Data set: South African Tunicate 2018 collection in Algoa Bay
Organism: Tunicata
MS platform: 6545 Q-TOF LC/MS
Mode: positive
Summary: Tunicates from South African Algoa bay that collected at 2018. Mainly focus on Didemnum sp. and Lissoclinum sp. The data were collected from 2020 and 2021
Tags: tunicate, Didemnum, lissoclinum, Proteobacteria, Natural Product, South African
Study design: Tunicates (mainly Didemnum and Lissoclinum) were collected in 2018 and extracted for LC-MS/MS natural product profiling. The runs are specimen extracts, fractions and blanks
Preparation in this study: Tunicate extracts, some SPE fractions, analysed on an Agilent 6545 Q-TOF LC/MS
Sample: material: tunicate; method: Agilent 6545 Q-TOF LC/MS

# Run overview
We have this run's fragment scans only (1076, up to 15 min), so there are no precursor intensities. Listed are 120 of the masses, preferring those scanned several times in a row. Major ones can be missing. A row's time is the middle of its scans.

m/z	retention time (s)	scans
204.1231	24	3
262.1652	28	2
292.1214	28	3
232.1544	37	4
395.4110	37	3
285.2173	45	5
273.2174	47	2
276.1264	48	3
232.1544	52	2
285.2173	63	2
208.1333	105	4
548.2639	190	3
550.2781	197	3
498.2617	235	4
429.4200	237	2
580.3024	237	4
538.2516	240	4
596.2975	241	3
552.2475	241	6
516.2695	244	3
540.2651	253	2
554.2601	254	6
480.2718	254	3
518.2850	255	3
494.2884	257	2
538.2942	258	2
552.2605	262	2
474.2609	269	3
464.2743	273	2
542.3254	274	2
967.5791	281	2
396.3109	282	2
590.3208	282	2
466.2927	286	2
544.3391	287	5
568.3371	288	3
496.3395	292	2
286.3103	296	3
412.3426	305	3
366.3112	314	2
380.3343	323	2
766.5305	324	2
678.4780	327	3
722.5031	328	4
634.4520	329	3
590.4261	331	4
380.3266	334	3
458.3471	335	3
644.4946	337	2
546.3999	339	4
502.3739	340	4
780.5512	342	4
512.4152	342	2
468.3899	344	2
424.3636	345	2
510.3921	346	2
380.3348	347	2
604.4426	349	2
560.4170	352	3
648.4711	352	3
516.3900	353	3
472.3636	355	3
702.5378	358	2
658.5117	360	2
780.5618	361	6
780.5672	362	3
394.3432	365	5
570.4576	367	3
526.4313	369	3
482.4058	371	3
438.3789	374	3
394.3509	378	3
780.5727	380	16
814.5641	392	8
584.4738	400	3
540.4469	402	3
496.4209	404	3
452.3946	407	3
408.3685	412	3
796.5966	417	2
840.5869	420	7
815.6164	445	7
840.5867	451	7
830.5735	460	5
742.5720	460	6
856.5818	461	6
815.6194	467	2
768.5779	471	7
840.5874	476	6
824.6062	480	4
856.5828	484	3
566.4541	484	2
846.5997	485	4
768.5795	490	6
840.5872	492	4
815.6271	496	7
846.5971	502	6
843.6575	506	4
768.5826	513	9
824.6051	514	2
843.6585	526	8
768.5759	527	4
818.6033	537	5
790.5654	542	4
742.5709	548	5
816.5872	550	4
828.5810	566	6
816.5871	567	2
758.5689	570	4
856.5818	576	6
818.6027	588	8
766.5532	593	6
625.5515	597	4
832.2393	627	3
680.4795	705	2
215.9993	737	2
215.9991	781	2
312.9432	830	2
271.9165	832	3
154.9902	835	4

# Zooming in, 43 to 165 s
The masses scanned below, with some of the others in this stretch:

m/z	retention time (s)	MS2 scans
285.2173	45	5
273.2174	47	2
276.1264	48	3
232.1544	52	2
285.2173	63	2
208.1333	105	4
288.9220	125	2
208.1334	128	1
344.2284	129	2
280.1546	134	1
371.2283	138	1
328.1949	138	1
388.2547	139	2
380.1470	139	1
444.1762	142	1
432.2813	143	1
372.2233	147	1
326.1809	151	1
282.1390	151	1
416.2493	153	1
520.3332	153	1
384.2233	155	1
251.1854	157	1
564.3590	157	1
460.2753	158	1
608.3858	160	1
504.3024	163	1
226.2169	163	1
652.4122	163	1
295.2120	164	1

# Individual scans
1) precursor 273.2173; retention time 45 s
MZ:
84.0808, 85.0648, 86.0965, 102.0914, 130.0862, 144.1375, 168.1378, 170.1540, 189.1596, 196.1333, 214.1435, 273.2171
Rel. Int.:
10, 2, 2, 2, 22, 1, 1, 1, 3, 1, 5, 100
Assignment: Ion formula C14H29N2O3+; adduct and structure open. Likely class: Carboxylic acids and derivatives.
Assigned peaks: 84.0808 C5H10N+; 85.0648 C5H9O+; 86.0965 C5H12N+; 102.0914 C5H12NO+; 130.0862 C6H12NO2+; 168.1378 C10H18NO+; 170.1540 C10H20NO+; 189.1596 C9H21N2O2+; 214.1435 C11H20NO3+; 273.2171 C14H29N2O3+ (precursor)

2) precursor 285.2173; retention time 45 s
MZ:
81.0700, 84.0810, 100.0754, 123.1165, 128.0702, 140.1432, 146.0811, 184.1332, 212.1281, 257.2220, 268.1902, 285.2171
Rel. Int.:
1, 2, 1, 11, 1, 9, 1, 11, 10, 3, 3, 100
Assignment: Ion formula probably C15H29N2O3+.
Assigned peaks: 81.0700 C6H9+; 84.0810 C5H10N+; 100.0754 C5H10NO+; 123.1165 C9H15+; 128.0702 C6H10NO2+; 140.1432 C9H18N+; 146.0811 C6H12NO3+; 184.1332 C10H18NO2+; 212.1281 C11H18NO3+; 257.2220 C14H29N2O2+; 268.1902 C15H26NO3+; 285.2171 C15H29N2O3+ (precursor)

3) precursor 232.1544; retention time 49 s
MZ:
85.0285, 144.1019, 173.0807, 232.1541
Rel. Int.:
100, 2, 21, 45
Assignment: Lipid: CAR 4:0 (C11H21NO4, [M+H]+).
Assigned peaks: 85.0285 C4H5O2+; 173.0807 C8H13O4+; 232.1541 C11H22NO4+ (precursor)

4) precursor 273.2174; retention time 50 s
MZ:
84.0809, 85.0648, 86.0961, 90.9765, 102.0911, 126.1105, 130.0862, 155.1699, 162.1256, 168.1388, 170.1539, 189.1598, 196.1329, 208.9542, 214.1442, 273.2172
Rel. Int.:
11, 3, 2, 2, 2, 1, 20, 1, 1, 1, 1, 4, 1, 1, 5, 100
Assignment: Ion formula C14H29N2O3+; adduct and structure open. Likely class: Carboxylic acids and derivatives.
Assigned peaks: 84.0809 C5H10N+; 85.0648 C5H9O+; 86.0961 C5H12N+; 102.0911 C5H12NO+; 130.0862 C6H12NO2+; 168.1388 C10H18NO+; 170.1539 C10H20NO+; 189.1598 C9H21N2O2+; 196.1329 C11H18NO2+; 214.1442 C11H20NO3+; 273.2172 C14H29N2O3+ (precursor)

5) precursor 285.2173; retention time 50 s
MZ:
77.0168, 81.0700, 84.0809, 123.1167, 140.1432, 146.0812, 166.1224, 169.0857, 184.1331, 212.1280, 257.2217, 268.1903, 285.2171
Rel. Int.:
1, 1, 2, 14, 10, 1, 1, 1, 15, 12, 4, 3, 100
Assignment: Ion formula probably C15H29N2O3+.
Assigned peaks: 81.0700 C6H9+; 84.0809 C5H10N+; 123.1167 C9H15+; 140.1432 C9H18N+; 146.0812 C6H12NO3+; 166.1224 C10H16NO+; 169.0857 C9H13O3+; 184.1331 C10H18NO2+; 212.1280 C11H18NO3+; 257.2217 C14H29N2O2+; 268.1903 C15H26NO3+; 285.2171 C15H29N2O3+ (precursor)

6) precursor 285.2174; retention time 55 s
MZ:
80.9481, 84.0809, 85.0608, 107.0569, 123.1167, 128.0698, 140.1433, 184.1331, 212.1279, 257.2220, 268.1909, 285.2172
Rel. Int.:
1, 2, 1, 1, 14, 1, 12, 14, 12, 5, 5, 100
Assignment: Ion formula probably C15H29N2O3+.
Assigned peaks: 84.0809 C5H10N+; 123.1167 C9H15+; 128.0698 C6H10NO2+; 140.1433 C9H18N+; 184.1331 C10H18NO2+; 212.1279 C11H18NO3+; 257.2220 C14H29N2O2+; 268.1909 C15H26NO3+; 285.2172 C15H29N2O3+ (precursor)

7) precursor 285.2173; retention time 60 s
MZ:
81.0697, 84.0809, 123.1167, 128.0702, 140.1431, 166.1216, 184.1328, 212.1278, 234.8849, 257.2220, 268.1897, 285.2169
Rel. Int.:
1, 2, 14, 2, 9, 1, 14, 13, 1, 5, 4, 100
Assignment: Ion formula probably C15H29N2O3+.
Assigned peaks: 81.0697 C6H9+; 84.0809 C5H10N+; 123.1167 C9H15+; 128.0702 C6H10NO2+; 140.1431 C9H18N+; 166.1216 C10H16NO+; 184.1328 C10H18NO2+; 212.1278 C11H18NO3+; 257.2220 C14H29N2O2+; 268.1897 C15H26NO3+; 285.2169 C15H29N2O3+ (precursor)

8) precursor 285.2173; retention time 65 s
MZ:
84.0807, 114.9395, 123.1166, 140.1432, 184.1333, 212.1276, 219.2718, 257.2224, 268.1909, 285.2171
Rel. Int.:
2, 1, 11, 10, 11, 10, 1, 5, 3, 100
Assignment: Ion formula probably C15H29N2O3+.
Assigned peaks: 84.0807 C5H10N+; 123.1166 C9H15+; 140.1432 C9H18N+; 184.1333 C10H18NO2+; 212.1276 C11H18NO3+; 257.2224 C14H29N2O2+; 268.1909 C15H26NO3+; 285.2171 C15H29N2O3+ (precursor)

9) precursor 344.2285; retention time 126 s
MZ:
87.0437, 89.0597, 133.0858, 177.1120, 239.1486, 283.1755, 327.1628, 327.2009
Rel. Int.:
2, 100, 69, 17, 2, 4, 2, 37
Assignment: C14H30O8, seen as [M+NH4]+; assigned to heptaethylene glycol, OCCOCCOCCOCCOCCOCCOCCO. Likely class: Organooxygen compounds.
Possible structures for C14H30O8 [M+NH4]+ (probability): heptaethylene glycol, OCCOCCOCCOCCOCCOCCOCCO, p=0.96; other, p=0.04
Assigned peaks: 89.0597 C4H9O2+ (piece *CCOCCO); 133.0858 C6H13O3+ (piece *CCOCCOCCO); 177.1120 C8H17O4+ (piece *CCOCCOCCOCCO); 283.1755 C12H27O7+ (piece *OCCOCCOCCOCCOCCOCCO); 327.2009 C14H31O8+

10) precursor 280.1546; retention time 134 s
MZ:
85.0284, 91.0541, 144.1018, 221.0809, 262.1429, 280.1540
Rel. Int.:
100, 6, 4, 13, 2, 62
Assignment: Ion formula C15H22NO4+; adduct and structure open. Likely class: Fatty Acyls.
Assigned peaks: 85.0284 C4H5O2+; 91.0541 C7H7+; 221.0809 C12H13O4+; 280.1540 C15H22NO4+ (precursor)

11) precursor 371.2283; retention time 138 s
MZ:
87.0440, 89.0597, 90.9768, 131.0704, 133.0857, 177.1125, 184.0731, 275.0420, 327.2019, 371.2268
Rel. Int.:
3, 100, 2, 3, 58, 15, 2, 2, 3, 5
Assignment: C16H34O9, seen as [M+H]+; assigned to Octaethylene glycol, OCCOCCOCCOCCOCCOCCOCCOCCO. Likely class: Organooxygen compounds.
Possible structures for C16H34O9 [M+H]+ (probability): Octaethylene glycol, OCCOCCOCCOCCOCCOCCOCCOCCO, p=0.92; other, p=0.08
Assigned peaks: 89.0597 C4H9O2+ (piece *CCOCCO); 133.0857 C6H13O3+ (piece *CCOCCOCCO); 177.1125 C8H17O4+ (piece *CCOCCOCCOCCO); 371.2268 C16H35O9+ (precursor)

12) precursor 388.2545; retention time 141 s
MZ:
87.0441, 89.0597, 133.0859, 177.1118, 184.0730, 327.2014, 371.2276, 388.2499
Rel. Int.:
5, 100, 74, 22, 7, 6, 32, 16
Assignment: Comes out with scan 11, and the two masses fit one molecule, C16H34O9, as [M+H]+ there and [M+NH4]+ here. C16H34O9, seen as [M+NH4]+; assigned to Octaethylene glycol, OCCOCCOCCOCCOCCOCCOCCOCCO. Likely class: Organooxygen compounds.
Possible structures for C16H34O9 [M+NH4]+ (probability): Octaethylene glycol, OCCOCCOCCOCCOCCOCCOCCOCCO, p=0.91; other, p=0.09
Assigned peaks: 87.0441 C4H7O2+; 89.0597 C4H9O2+ (piece *CCOCCO); 133.0859 C6H13O3+ (piece *CCOCCOCCO); 177.1118 C8H17O4+ (piece *CCOCCOCCOCCO); 327.2014 C14H31O8+ (piece *OCCOCCOCCOCCOCCOCCOCCO); 371.2276 C16H35O9+; 388.2499 C16H38NO9+ (precursor)

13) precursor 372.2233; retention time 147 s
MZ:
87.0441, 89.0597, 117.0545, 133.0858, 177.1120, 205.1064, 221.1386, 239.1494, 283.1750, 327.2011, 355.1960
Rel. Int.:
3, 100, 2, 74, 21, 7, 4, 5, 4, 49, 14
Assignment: Ion C15H34NO9+, likely [M+NH4]+ of C15H30O9; structure open. Likely class: Carboxylic acids and derivatives.
Possible structures for C15H30O9 [M+NH4]+ (probability): O=COCCOCCOCCOCCOCCOCCOCCO (in silico), p=0.22; O=C(O)CCOCCOCCOCCOCCOCCOCCO, p=0.05; other, p=0.73
Assigned peaks: 89.0597 C4H9O2+; 133.0858 C6H13O3+; 177.1120 C8H17O4+; 239.1494 C10H23O6+; 283.1750 C12H27O7+; 327.2011 C14H31O8+; 355.1960 C15H31O9+

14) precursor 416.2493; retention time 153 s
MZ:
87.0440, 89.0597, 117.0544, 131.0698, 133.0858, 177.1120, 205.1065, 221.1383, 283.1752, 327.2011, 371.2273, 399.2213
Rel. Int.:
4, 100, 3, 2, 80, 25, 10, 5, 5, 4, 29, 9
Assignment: Ion C17H38NO10+, likely [M+NH4]+ of C17H34O10; structure open.
Possible structures for C17H34O10 [M+NH4]+ (probability): O=COCCOCCOCCOCCOCCOCCOCCOCCO (in silico), p=0.20; other, p=0.80
Assigned peaks: 87.0440 C4H7O2+; 89.0597 C4H9O2+; 133.0858 C6H13O3+; 177.1120 C8H17O4+; 205.1065 C9H17O5+; 221.1383 C10H21O5+; 283.1752 C12H27O7+; 327.2011 C14H31O8+; 371.2273 C16H35O9+; 399.2213 C17H35O10+

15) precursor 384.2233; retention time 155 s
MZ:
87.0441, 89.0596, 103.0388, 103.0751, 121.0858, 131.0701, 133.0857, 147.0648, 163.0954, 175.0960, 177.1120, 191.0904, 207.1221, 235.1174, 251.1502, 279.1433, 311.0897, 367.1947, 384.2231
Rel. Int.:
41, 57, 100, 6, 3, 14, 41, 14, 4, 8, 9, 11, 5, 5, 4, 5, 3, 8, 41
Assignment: Ion C16H34NO9+, likely [M+NH4]+ of C16H30O9; structure open.
Possible structures for C16H30O9 [M+NH4]+ (probability): O=C1COCCOCCOCCOCCOCCOCCOCCO1 (in silico), p=0.19; other, p=0.81
Assigned peaks: 87.0441 C4H7O2+; 89.0596 C4H9O2+; 103.0388 C4H7O3+; 103.0751 C5H11O2+; 131.0701 C6H11O3+; 133.0857 C6H13O3+; 147.0648 C6H11O4+; 163.0954 C7H15O4+; 175.0960 C8H15O4+; 177.1120 C8H17O4+; 191.0904 C8H15O5+; 207.1221 C9H19O5+; 235.1174 C10H19O6+; 279.1433 C12H23O7+; 367.1947 C16H31O9+; 384.2231 C16H34NO9+ (precursor)

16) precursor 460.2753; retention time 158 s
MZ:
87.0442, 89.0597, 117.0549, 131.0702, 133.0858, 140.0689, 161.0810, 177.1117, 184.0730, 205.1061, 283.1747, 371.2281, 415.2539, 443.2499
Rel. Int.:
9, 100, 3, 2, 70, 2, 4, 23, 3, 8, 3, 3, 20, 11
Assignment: Ion C19H42NO11+, likely [M+NH4]+ of C19H38O11; structure open. Likely class: Carboxylic acids and derivatives.
Possible structures for C19H38O11 [M+NH4]+ (probability): O=COCCOCCOCCOCCOCCOCCOCCOCCOCCO (in silico), p=0.18; O=C(O)CCOCCOCCOCCOCCOCCOCCOCCOCCO, p=0.12; other, p=0.70
Assigned peaks: 87.0442 C4H7O2+; 89.0597 C4H9O2+; 133.0858 C6H13O3+; 177.1117 C8H17O4+; 205.1061 C9H17O5+; 415.2539 C18H39O10+; 443.2499 C19H39O11+

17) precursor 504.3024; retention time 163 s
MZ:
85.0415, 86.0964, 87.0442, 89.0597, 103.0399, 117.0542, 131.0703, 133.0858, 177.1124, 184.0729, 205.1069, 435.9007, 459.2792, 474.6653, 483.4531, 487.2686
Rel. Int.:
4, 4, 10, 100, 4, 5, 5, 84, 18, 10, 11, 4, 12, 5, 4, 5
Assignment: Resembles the [M+NH4]+ spectrum of undecaethylene glycol (OCCOCCOCCOCCOCCOCCOCCOCCOCCOCCOCCO, m/z 520.3328); the precursor differs by -CH4. So [M+NH4]+ of C21H42O12. The scaffold is a hypothesis.
Assigned peaks: 87.0442 C4H7O2+; 89.0597 C4H9O2+; 117.0542 C5H9O3+; 131.0703 C6H11O3+; 133.0858 C6H13O3+; 177.1124 C8H17O4+; 205.1069 C9H17O5+

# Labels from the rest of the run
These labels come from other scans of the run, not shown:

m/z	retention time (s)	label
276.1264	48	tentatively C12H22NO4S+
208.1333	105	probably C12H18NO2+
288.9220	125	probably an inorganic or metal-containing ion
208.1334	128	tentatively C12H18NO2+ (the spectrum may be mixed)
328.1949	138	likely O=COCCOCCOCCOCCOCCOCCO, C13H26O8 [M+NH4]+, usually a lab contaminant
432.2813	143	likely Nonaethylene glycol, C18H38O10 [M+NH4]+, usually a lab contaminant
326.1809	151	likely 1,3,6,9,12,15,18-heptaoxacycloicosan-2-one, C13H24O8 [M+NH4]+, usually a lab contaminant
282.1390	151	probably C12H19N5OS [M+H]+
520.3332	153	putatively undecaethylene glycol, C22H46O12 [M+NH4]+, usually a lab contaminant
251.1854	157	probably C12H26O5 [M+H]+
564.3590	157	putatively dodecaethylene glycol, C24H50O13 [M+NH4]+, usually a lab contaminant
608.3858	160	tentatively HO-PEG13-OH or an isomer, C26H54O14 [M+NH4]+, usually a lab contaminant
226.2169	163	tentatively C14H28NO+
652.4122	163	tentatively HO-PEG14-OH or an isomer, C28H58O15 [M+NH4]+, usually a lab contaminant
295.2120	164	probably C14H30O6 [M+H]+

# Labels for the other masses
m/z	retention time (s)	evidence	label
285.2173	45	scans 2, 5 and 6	tentatively C15H29N2O3+
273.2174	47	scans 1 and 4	C14H29N2O3+
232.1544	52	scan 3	CAR 4:0, C11H21NO4 [M+H]+
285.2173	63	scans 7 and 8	tentatively C15H29N2O3+
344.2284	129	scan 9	heptaethylene glycol, C14H30O8 [M+NH4]+, usually a lab contaminant
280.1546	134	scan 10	C15H22NO4+
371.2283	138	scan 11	Octaethylene glycol, C16H34O9 [M+H]+, usually a lab contaminant
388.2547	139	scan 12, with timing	probably [M+NH4]+ of the molecule that gives 371.2283 (Octaethylene glycol), usually a lab contaminant
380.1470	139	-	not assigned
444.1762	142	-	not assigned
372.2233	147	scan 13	probably C15H30O9 [M+NH4]+
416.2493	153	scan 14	probably C17H34O10 [M+NH4]+
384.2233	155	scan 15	probably C16H30O9 [M+NH4]+
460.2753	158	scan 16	probably C19H38O11 [M+NH4]+
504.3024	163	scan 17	probably C21H42O12 [M+NH4]+

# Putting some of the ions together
- At 138 s, 2 masses probably come from one molecule, Octaethylene glycol (C16H34O9), usually a lab contaminant: 371.2283 [M+H]+ and 388.2547 [M+NH4]+.